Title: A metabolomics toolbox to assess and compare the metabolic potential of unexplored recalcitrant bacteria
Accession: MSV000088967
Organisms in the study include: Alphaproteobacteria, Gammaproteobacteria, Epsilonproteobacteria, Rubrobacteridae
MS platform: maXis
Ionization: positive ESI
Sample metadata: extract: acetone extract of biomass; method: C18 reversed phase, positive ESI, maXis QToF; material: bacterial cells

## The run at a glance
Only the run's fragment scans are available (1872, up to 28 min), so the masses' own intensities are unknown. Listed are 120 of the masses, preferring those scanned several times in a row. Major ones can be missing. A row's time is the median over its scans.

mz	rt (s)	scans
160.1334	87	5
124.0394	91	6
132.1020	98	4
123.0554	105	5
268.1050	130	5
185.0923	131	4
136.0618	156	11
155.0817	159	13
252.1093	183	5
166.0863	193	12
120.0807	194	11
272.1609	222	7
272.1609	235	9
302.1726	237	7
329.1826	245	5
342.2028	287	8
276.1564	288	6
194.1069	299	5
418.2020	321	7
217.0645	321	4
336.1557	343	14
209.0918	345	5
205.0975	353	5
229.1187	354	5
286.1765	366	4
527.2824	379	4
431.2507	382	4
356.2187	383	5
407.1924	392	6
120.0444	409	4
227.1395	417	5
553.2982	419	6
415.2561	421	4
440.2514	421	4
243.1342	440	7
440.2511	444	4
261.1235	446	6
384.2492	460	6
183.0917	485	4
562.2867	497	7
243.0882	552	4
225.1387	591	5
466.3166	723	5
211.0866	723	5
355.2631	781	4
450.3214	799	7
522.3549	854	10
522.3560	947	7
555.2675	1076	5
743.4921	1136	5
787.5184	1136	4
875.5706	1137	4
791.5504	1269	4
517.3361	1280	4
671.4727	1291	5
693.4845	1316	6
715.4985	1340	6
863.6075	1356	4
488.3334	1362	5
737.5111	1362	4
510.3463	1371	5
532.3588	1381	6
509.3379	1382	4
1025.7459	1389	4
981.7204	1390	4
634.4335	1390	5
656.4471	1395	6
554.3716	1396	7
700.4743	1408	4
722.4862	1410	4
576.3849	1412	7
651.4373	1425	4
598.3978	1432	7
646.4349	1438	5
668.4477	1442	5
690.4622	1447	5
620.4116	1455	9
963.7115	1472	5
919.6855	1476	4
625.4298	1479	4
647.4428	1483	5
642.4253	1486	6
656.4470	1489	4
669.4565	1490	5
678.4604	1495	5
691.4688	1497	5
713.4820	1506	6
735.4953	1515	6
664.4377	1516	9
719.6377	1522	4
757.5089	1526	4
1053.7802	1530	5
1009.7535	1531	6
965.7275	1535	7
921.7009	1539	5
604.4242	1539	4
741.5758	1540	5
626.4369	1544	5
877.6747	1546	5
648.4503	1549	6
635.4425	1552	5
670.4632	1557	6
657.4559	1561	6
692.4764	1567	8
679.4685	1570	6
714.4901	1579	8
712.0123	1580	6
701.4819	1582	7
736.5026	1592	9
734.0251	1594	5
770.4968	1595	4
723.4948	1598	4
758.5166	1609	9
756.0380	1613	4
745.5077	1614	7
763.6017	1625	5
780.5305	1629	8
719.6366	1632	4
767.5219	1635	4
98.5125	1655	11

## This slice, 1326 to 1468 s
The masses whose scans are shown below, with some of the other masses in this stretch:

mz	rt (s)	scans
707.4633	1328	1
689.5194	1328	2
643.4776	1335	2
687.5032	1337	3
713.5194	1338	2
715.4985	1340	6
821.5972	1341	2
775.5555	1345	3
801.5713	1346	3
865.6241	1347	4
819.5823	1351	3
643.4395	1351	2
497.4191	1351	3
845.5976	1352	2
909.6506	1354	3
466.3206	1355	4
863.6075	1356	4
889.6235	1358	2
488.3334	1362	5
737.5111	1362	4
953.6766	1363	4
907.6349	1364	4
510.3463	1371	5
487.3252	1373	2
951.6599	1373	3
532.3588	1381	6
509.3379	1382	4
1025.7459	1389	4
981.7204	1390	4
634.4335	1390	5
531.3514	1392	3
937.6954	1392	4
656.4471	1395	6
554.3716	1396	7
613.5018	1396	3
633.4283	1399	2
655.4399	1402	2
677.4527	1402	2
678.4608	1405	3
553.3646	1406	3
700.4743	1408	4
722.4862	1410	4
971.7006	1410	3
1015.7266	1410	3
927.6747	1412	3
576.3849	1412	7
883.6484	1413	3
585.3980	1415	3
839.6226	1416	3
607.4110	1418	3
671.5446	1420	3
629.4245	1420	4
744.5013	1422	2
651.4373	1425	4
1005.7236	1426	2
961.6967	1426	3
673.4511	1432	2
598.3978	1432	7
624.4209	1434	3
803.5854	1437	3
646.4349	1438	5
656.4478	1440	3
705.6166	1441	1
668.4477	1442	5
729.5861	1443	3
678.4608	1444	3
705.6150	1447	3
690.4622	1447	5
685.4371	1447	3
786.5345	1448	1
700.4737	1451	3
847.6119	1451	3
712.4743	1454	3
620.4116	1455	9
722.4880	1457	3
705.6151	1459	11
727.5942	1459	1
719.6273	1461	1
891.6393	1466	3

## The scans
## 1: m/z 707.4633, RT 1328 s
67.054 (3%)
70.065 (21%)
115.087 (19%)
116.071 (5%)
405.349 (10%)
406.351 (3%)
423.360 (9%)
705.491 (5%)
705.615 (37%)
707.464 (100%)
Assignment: Small ions: 116.071 C5H10NO2+, 115.087 C5H11N2O+, 70.065 C4H8N+, 67.054 C5H7+. Often a marker: 70.065 (proline immonium); isomers are possible.

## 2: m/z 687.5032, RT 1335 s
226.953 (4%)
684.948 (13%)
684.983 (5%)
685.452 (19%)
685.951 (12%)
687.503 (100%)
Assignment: Reads as inorganic or metal-containing ion.

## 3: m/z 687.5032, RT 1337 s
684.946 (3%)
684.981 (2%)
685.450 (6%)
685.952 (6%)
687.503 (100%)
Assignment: Reads as inorganic or metal-containing ion.

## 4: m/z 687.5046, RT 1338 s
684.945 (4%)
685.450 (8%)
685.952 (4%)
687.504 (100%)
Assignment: Reads as inorganic or metal-containing ion.

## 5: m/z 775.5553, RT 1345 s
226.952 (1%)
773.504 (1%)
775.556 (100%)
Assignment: Ion formula probably C40H80NaO12+. Another ion of the same compound would help confirm this.

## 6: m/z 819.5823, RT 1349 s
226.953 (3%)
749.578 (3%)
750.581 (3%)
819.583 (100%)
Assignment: Likely formula C42H84O13 ([M+Na]+, ion C42H84NaO13+). Another ion of the same compound would help confirm this.
Peak assignments:
  749.578 C41H81O11+
  819.583 precursor

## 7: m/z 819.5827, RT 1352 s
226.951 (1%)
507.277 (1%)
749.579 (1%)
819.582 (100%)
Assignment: Ion formula probably C42H84NaO13+. Another ion of the same compound would help confirm this.
Peak assignments:
  507.277 C22H44NaO11+
  749.579 C41H81O11+
  819.582 precursor

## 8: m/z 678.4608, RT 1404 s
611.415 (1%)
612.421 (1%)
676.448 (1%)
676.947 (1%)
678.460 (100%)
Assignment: Ion formula probably C39H60N5O5+. This scan alone may not settle the call.

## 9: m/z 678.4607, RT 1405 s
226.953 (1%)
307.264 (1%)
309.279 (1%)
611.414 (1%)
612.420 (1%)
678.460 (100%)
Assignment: Ion formula probably C39H60N5O5+. This scan alone may not settle the call.
Peak assignments:
  307.264 C20H35O2+
  309.279 C20H37O2+
  611.414 C35H55N4O5+
  678.460 precursor

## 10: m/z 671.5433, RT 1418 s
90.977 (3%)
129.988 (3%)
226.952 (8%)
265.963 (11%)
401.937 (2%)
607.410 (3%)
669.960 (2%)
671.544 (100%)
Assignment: Reads as inorganic or metal-containing ion.

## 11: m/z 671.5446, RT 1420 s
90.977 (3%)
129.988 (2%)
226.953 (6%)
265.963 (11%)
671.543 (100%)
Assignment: Reads as inorganic or metal-containing ion.

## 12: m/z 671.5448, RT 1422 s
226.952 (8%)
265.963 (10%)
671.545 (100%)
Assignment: Reads as inorganic or metal-containing ion. This scan alone may not settle the call.

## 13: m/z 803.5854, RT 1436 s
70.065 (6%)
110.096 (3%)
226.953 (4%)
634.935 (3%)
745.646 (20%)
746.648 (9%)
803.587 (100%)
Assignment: Small ions: 110.096 C7H12N+, 70.065 C4H8N+. Often a marker: 70.065 (proline immonium); isomers are possible.

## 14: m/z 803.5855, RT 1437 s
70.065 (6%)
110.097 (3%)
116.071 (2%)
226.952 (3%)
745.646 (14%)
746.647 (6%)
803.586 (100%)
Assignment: Small ions: 116.071 C5H10NO2+, 110.097 C7H12N+, 70.065 C4H8N+. Often a marker: 70.065 (proline immonium); isomers are possible.

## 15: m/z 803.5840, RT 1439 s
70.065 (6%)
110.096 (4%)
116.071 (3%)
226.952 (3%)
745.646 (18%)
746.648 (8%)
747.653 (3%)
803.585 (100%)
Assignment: Small ions: 116.071 C5H10NO2+, 110.096 C7H12N+, 70.065 C4H8N+. Often a marker: 70.065 (proline immonium); isomers are possible.

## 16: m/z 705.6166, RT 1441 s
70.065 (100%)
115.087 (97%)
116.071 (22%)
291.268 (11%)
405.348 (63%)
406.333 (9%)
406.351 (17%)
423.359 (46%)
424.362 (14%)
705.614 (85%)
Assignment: Likely formula C43H80N2O5 ([M+H]+, ion C43H81N2O5+).
Chance of each structure for C43H80N2O5 [M+H]+:
  CCCCCCCCC=CCCCCCCCC(=O)OC(CCCCCCCC=CCCCCCCCC)CC(=O)NC(CCCN)C(=O)O (in silico) (16%)
  something else (84%)
Peak assignments:
  70.065 C4H8N+
  115.087 C5H11N2O+
  116.071 C5H10NO2+
  291.268 C20H35O+
  405.348 C25H45N2O2+
  406.333 C25H44NO3+
  423.359 C25H47N2O3+
  705.614 precursor

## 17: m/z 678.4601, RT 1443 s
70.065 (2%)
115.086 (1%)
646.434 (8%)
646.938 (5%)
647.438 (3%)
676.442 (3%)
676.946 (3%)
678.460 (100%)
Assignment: Neutral losses: CH4O to 646.434. Small ions: 115.086 C5H11N2O+, 70.065 C4H8N+. Often a marker: 70.065 (proline immonium); isomers are possible.

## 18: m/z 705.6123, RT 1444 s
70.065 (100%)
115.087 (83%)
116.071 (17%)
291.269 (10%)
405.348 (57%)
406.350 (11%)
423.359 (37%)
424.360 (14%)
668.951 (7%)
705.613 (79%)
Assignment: Likely formula C43H80N2O5 ([M+H]+, ion C43H81N2O5+). This scan alone may not settle the call.
Chance of each structure for C43H80N2O5 [M+H]+:
  CCCCCCCCC=CCCCCCCCC(=O)OC(CCCCCCCC=CCCCCCCCC)CC(=O)NC(CCCN)C(=O)O (in silico) (13%)
  something else (87%)
Peak assignments:
  70.065 C4H8N+
  115.087 C5H11N2O+
  116.071 C5H10NO2+
  291.269 C20H35O+
  405.348 C25H45N2O2+
  423.359 C25H47N2O3+
  705.613 precursor

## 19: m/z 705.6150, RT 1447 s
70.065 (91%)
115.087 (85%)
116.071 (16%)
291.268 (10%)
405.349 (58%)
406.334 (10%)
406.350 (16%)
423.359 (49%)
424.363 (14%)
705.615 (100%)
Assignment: Likely formula C43H80N2O5 ([M+H]+, ion C43H81N2O5+).
Chance of each structure for C43H80N2O5 [M+H]+:
  CCCCCCCCC=CCCCCCCCC(=O)OC(CCCCCCCC=CCCCCCCCC)CC(=O)NC(CCCN)C(=O)O (in silico) (16%)
  something else (84%)
Peak assignments:
  70.065 C4H8N+
  115.087 C5H11N2O+
  116.071 C5H10NO2+
  291.268 C20H35O+
  405.349 C25H45N2O2+
  406.334 C25H44NO3+
  423.359 C25H47N2O3+
  705.615 precursor

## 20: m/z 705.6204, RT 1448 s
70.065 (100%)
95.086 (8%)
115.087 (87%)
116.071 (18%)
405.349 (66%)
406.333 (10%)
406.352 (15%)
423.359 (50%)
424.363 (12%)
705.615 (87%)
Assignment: Likely formula C43H80N2O5 ([M+H]+, ion C43H81N2O5+). This scan alone may not settle the call.
Chance of each structure for C43H80N2O5 [M+H]+:
  CCCCCCCCC=CCCCCCCCC(=O)OC(CCCCCCCC=CCCCCCCCC)CC(=O)NC(CCCN)C(=O)O (in silico) (13%)
  something else (87%)
Peak assignments:
  70.065 C4H8N+
  95.086 C7H11+
  115.087 C5H11N2O+
  116.071 C5H10NO2+
  405.349 C25H45N2O2+
  406.333 C25H44NO3+
  423.359 C25H47N2O3+
  705.615 precursor

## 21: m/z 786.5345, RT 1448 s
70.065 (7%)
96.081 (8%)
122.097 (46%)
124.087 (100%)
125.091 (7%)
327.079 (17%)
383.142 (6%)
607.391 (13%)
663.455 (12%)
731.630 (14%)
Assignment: Small ions: 122.097 C8H12N+, 96.081 C6H10N+, 70.065 C4H8N+.

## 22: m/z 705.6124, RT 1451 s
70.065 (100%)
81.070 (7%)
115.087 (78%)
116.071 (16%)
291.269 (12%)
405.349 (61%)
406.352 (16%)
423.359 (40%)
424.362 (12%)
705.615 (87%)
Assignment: Likely formula C43H80N2O5 ([M+H]+, ion C43H81N2O5+).
Chance of each structure for C43H80N2O5 [M+H]+:
  CCCCCCCCC=CCCCCCCCC(=O)OC(CCCCCCCC=CCCCCCCCC)CC(=O)NC(CCCN)C(=O)O (in silico) (16%)
  something else (84%)
Peak assignments:
  70.065 C4H8N+
  81.070 C6H9+
  115.087 C5H11N2O+
  116.071 C5H10NO2+
  291.269 C20H35O+
  405.349 C25H45N2O2+
  423.359 C25H47N2O3+
  705.615 precursor

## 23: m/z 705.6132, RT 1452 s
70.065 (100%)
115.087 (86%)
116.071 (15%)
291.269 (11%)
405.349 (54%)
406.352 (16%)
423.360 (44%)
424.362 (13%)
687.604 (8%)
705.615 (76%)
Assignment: Likely formula C43H80N2O5 ([M+H]+, ion C43H81N2O5+).
Chance of each structure for C43H80N2O5 [M+H]+:
  CCCCCCCCC=CCCCCCCCC(=O)OC(CCCCCCCC=CCCCCCCCC)CC(=O)NC(CCCN)C(=O)O (in silico) (16%)
  something else (84%)
Peak assignments:
  70.065 C4H8N+
  115.087 C5H11N2O+
  116.071 C5H10NO2+
  291.269 C20H35O+
  405.349 C25H45N2O2+
  423.360 C25H47N2O3+
  687.604 C43H79N2O4+
  705.615 precursor

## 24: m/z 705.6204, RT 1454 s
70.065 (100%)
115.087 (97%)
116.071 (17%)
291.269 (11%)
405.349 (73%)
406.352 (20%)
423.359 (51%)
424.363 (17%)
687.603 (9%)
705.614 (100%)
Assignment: Likely formula C43H80N2O5 ([M+H]+, ion C43H81N2O5+). Class: Carboxylic acids and derivatives.
Chance of each structure for C43H80N2O5 [M+H]+:
  CCCCCCCCC=CCCCCCCCC(=O)OC(CCCCCCCC=CCCCCCCCC)CC(=O)NC(CCCN)C(=O)O (in silico) (16%)
  something else (84%)
Peak assignments:
  70.065 C4H8N+
  115.087 C5H11N2O+
  116.071 C5H10NO2+
  291.269 C20H35O+
  405.349 C25H45N2O2+
  423.359 C25H47N2O3+
  687.603 C43H79N2O4+
  705.614 precursor

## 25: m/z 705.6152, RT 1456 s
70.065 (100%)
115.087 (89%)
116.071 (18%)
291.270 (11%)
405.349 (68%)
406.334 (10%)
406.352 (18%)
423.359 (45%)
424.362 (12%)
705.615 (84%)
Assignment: Likely formula C43H80N2O5 ([M+H]+, ion C43H81N2O5+).
Chance of each structure for C43H80N2O5 [M+H]+:
  CCCCCCCCC=CCCCCCCCC(=O)OC(CCCCCCCC=CCCCCCCCC)CC(=O)NC(CCCN)C(=O)O (in silico) (16%)
  something else (84%)
Peak assignments:
  70.065 C4H8N+
  115.087 C5H11N2O+
  116.071 C5H10NO2+
  291.270 C20H35O+
  405.349 C25H45N2O2+
  406.334 C25H44NO3+
  423.359 C25H47N2O3+
  705.615 precursor

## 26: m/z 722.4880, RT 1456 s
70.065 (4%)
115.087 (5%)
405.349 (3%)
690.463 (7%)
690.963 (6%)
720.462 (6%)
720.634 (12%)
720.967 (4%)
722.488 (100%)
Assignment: Neutral losses: CH4O to 690.463. Small ions: 115.087 C5H11N2O+, 70.065 C4H8N+. Often a marker: 70.065 (proline immonium); isomers are possible.

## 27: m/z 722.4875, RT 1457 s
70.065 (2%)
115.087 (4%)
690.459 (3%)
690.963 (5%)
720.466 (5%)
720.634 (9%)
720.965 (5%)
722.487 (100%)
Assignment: Neutral losses: CH4O to 690.459. Small ions: 115.087 C5H11N2O+, 70.065 C4H8N+. Often a marker: 70.065 (proline immonium); isomers are possible.

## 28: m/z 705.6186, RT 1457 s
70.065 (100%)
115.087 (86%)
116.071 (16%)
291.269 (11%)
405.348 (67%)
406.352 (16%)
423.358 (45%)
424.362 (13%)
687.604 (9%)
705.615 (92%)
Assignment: Likely formula C43H80N2O5 ([M+H]+, ion C43H81N2O5+). Class: Carboxylic acids and derivatives.
Chance of each structure for C43H80N2O5 [M+H]+:
  CCCCCCCCC=CCCCCCCCC(=O)OC(CCCCCCCC=CCCCCCCCC)CC(=O)NC(CCCN)C(=O)O (in silico) (16%)
  something else (84%)
Peak assignments:
  70.065 C4H8N+
  115.087 C5H11N2O+
  116.071 C5H10NO2+
  291.269 C20H35O+
  405.348 C25H45N2O2+
  423.358 C25H47N2O3+
  687.604 C43H79N2O4+
  705.615 precursor

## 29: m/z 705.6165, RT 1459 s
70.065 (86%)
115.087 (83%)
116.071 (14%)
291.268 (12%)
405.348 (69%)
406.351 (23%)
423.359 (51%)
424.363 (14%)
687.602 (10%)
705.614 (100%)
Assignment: Likely formula C43H80N2O5 ([M+H]+, ion C43H81N2O5+).
Chance of each structure for C43H80N2O5 [M+H]+:
  CCCCCCCCC=CCCCCCCCC(=O)OC(CCCCCCCC=CCCCCCCCC)CC(=O)NC(CCCN)C(=O)O (in silico) (16%)
  something else (84%)
Peak assignments:
  70.065 C4H8N+
  115.087 C5H11N2O+
  116.071 C5H10NO2+
  291.268 C20H35O+
  405.348 C25H45N2O2+
  423.359 C25H47N2O3+
  687.602 C43H79N2O4+
  705.614 precursor

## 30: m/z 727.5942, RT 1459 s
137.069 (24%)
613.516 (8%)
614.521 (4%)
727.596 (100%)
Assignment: Likely formula C43H80N2O5 ([M+Na]+, ion C43H80N2NaO5+). Another ion of the same compound would help confirm this.
Peak assignments:
  137.069 C5H10N2NaO+
  727.596 precursor

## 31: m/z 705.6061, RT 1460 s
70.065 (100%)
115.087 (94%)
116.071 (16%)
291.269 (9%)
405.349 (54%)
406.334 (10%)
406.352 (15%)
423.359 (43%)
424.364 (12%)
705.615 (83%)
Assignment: Small ions: 116.071 C5H10NO2+, 115.087 C5H11N2O+, 70.065 C4H8N+. Often a marker: 70.065 (proline immonium); isomers are possible.

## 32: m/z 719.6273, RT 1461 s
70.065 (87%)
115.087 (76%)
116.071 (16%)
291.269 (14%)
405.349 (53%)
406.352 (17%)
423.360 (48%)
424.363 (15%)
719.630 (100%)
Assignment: Likely formula C44H82N2O5 ([M+H]+, ion C44H83N2O5+).
Chance of each structure for C44H82N2O5 [M+H]+:
  CCCCCCCCC=CC(CCCCCCCCC(=O)NC(CCCN)C(=O)O)OC(=O)CCCCCCCC=CCCCCCCCCC (13%)
  CCCCCCCCC=CCCCCCCCC(CC(=O)NC(CCCN)C(=O)O)OC(=O)CCCCCCCC=CCCCCCCCCC (in silico) (6%)
  something else (81%)
Peak assignments:
  70.065 C4H8N+
  115.087 C5H11N2O+
  116.071 C5H10NO2+
  291.269 C20H35O+
  405.349 C25H45N2O2+
  423.360 C25H47N2O3+
  719.630 precursor

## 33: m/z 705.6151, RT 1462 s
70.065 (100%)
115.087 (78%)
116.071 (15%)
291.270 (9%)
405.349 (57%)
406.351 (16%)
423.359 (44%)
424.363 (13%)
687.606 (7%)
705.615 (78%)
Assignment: Likely formula C43H80N2O5 ([M+H]+, ion C43H81N2O5+).
Chance of each structure for C43H80N2O5 [M+H]+:
  CCCCCCCCC=CCCCCCCCC(=O)OC(CCCCCCCC=CCCCCCCCC)CC(=O)NC(CCCN)C(=O)O (in silico) (16%)
  something else (84%)
Peak assignments:
  70.065 C4H8N+
  115.087 C5H11N2O+
  116.071 C5H10NO2+
  291.270 C20H35O+
  405.349 C25H45N2O2+
  423.359 C25H47N2O3+
  687.606 C43H79N2O4+
  705.615 precursor

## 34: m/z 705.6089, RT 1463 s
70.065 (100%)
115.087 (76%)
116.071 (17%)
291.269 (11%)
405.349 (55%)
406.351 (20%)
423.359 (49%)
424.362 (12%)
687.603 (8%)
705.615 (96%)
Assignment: Likely formula C43H80N2O5 ([M+H]+, ion C43H81N2O5+).
Chance of each structure for C43H80N2O5 [M+H]+:
  CCCCCCCCC=CCCCCCCCC(=O)OC(CCCCCCCC=CCCCCCCCC)CC(=O)NC(CCCN)C(=O)O (in silico) (16%)
  something else (84%)
Peak assignments:
  70.065 C4H8N+
  115.087 C5H11N2O+
  116.071 C5H10NO2+
  291.269 C20H35O+
  405.349 C25H45N2O2+
  423.359 C25H47N2O3+
  687.603 C43H79N2O4+
  705.615 precursor

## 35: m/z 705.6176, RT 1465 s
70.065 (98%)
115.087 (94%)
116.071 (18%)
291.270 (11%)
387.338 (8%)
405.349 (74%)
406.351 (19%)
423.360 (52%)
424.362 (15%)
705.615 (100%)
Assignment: Likely formula C43H80N2O5 ([M+H]+, ion C43H81N2O5+). Class: Carboxylic acids and derivatives.
Chance of each structure for C43H80N2O5 [M+H]+:
  CCCCCCCCC=CCCCCCCCC(=O)OC(CCCCCCCC=CCCCCCCCC)CC(=O)NC(CCCN)C(=O)O (in silico) (16%)
  something else (84%)
Peak assignments:
  70.065 C4H8N+
  115.087 C5H11N2O+
  116.071 C5H10NO2+
  291.270 C20H35O+
  387.338 C25H43N2O+
  405.349 C25H45N2O2+
  423.360 C25H47N2O3+
  705.615 precursor

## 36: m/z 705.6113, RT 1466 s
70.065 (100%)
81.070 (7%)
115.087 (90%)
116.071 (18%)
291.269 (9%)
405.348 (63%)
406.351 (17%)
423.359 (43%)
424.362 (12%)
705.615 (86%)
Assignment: Likely formula C43H80N2O5 ([M+H]+, ion C43H81N2O5+). Class: Carboxylic acids and derivatives.
Chance of each structure for C43H80N2O5 [M+H]+:
  CCCCCCCCC=CCCCCCCCC(=O)OC(CCCCCCCC=CCCCCCCCC)CC(=O)NC(CCCN)C(=O)O (in silico) (16%)
  something else (84%)
Peak assignments:
  70.065 C4H8N+
  81.070 C6H9+
  115.087 C5H11N2O+
  116.071 C5H10NO2+
  291.269 C20H35O+
  405.348 C25H45N2O2+
  423.359 C25H47N2O3+
  705.615 precursor

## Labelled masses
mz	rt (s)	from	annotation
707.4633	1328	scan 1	unassigned
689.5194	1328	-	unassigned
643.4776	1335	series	probably a PEG-type polymer or detergent, in a series with steps of C2H4O
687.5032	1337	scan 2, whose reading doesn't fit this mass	probably a PEG-type polymer or detergent, in a series with steps of C2H4O
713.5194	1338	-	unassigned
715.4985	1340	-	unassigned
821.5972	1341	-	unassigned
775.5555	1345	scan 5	tentatively C40H80NaO12+, in a PEG-type series, so probably a contaminant
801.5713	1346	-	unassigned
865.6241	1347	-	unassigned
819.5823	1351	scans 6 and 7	probably C42H84O13 [M+Na]+, in a PEG-type series, so probably a contaminant
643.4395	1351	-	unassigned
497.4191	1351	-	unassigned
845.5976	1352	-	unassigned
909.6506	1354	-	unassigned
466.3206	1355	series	probably a PEG-type polymer or detergent, in a series with steps of C2H4O
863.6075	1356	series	probably a PEG-type polymer or detergent, in a series with steps of C2H4O
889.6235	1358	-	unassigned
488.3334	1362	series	probably a PEG-type polymer or detergent, in a series with steps of C2H4O
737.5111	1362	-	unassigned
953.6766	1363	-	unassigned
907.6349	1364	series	probably a PEG-type polymer or detergent, in a series with steps of C2H4O
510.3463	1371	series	probably a PEG-type polymer or detergent, in a series with steps of C2H4O
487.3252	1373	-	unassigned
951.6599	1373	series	probably a PEG-type polymer or detergent, in a series with steps of C2H4O
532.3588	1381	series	probably a PEG-type polymer or detergent, in a series with steps of C2H4O
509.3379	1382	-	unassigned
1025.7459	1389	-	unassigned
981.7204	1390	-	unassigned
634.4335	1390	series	probably a PEG-type polymer or detergent, in a series with steps of C2H4O
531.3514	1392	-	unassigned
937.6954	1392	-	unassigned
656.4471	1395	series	probably a PEG-type polymer or detergent, in a series with steps of C2H4O
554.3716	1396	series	probably a PEG-type polymer or detergent, in a series with steps of C2H4O
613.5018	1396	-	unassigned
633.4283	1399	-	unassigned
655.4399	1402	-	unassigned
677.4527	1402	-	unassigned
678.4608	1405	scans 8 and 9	tentatively C39H60N5O5+
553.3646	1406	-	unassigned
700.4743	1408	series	probably a PEG-type polymer or detergent, in a series with steps of C2H4O
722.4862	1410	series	probably a PEG-type polymer or detergent, in a series with steps of C2H4O
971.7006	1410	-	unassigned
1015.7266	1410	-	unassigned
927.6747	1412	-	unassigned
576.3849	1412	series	probably a PEG-type polymer or detergent, in a series with steps of C2H4O
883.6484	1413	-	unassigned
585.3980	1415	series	probably a PEG-type polymer or detergent, in a series with steps of C2H4O
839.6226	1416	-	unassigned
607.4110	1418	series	probably a PEG-type polymer or detergent, in a series with steps of C2H4O
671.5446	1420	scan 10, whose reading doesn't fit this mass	unassigned
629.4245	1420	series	probably a PEG-type polymer or detergent, in a series with steps of C2H4O
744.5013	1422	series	probably a PEG-type polymer or detergent, in a series with steps of C2H4O
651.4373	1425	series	probably a PEG-type polymer or detergent, in a series with steps of C2H4O
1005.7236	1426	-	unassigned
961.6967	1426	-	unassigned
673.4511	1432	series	probably a PEG-type polymer or detergent, in a series with steps of C2H4O
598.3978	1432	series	probably a PEG-type polymer or detergent, in a series with steps of C2H4O
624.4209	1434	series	probably a PEG-type polymer or detergent, in a series with steps of C2H4O
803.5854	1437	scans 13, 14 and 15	unassigned
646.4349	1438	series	probably a PEG-type polymer or detergent, in a series with steps of C2H4O
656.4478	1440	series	probably a PEG-type polymer or detergent, in a series with steps of C2H4O
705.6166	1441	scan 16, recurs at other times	probably C43H80N2O5 [M+H]+ (perhaps background, or a peak's tail)
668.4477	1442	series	probably a PEG-type polymer or detergent, in a series with steps of C2H4O
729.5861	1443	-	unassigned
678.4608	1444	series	probably a PEG-type polymer or detergent, in a series with steps of C2H4O
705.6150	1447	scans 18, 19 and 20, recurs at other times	probably C43H80N2O5 [M+H]+ (perhaps background, or a peak's tail)
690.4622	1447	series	probably a PEG-type polymer or detergent, in a series with steps of C2H4O
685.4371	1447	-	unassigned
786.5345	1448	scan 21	unassigned
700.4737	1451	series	probably a PEG-type polymer or detergent, in a series with steps of C2H4O
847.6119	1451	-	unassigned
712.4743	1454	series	probably a PEG-type polymer or detergent, in a series with steps of C2H4O
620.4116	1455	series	probably a PEG-type polymer or detergent, in a series with steps of C2H4O
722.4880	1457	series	probably a PEG-type polymer or detergent, in a series with steps of C2H4O
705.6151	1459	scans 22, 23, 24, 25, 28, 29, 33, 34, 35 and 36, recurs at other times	probably C43H80N2O5 [M+H]+ (perhaps background, or a peak's tail)
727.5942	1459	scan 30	probably C43H80N2O5 [M+Na]+
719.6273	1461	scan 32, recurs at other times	probably C44H82N2O5 [M+H]+ (perhaps background, or a peak's tail)
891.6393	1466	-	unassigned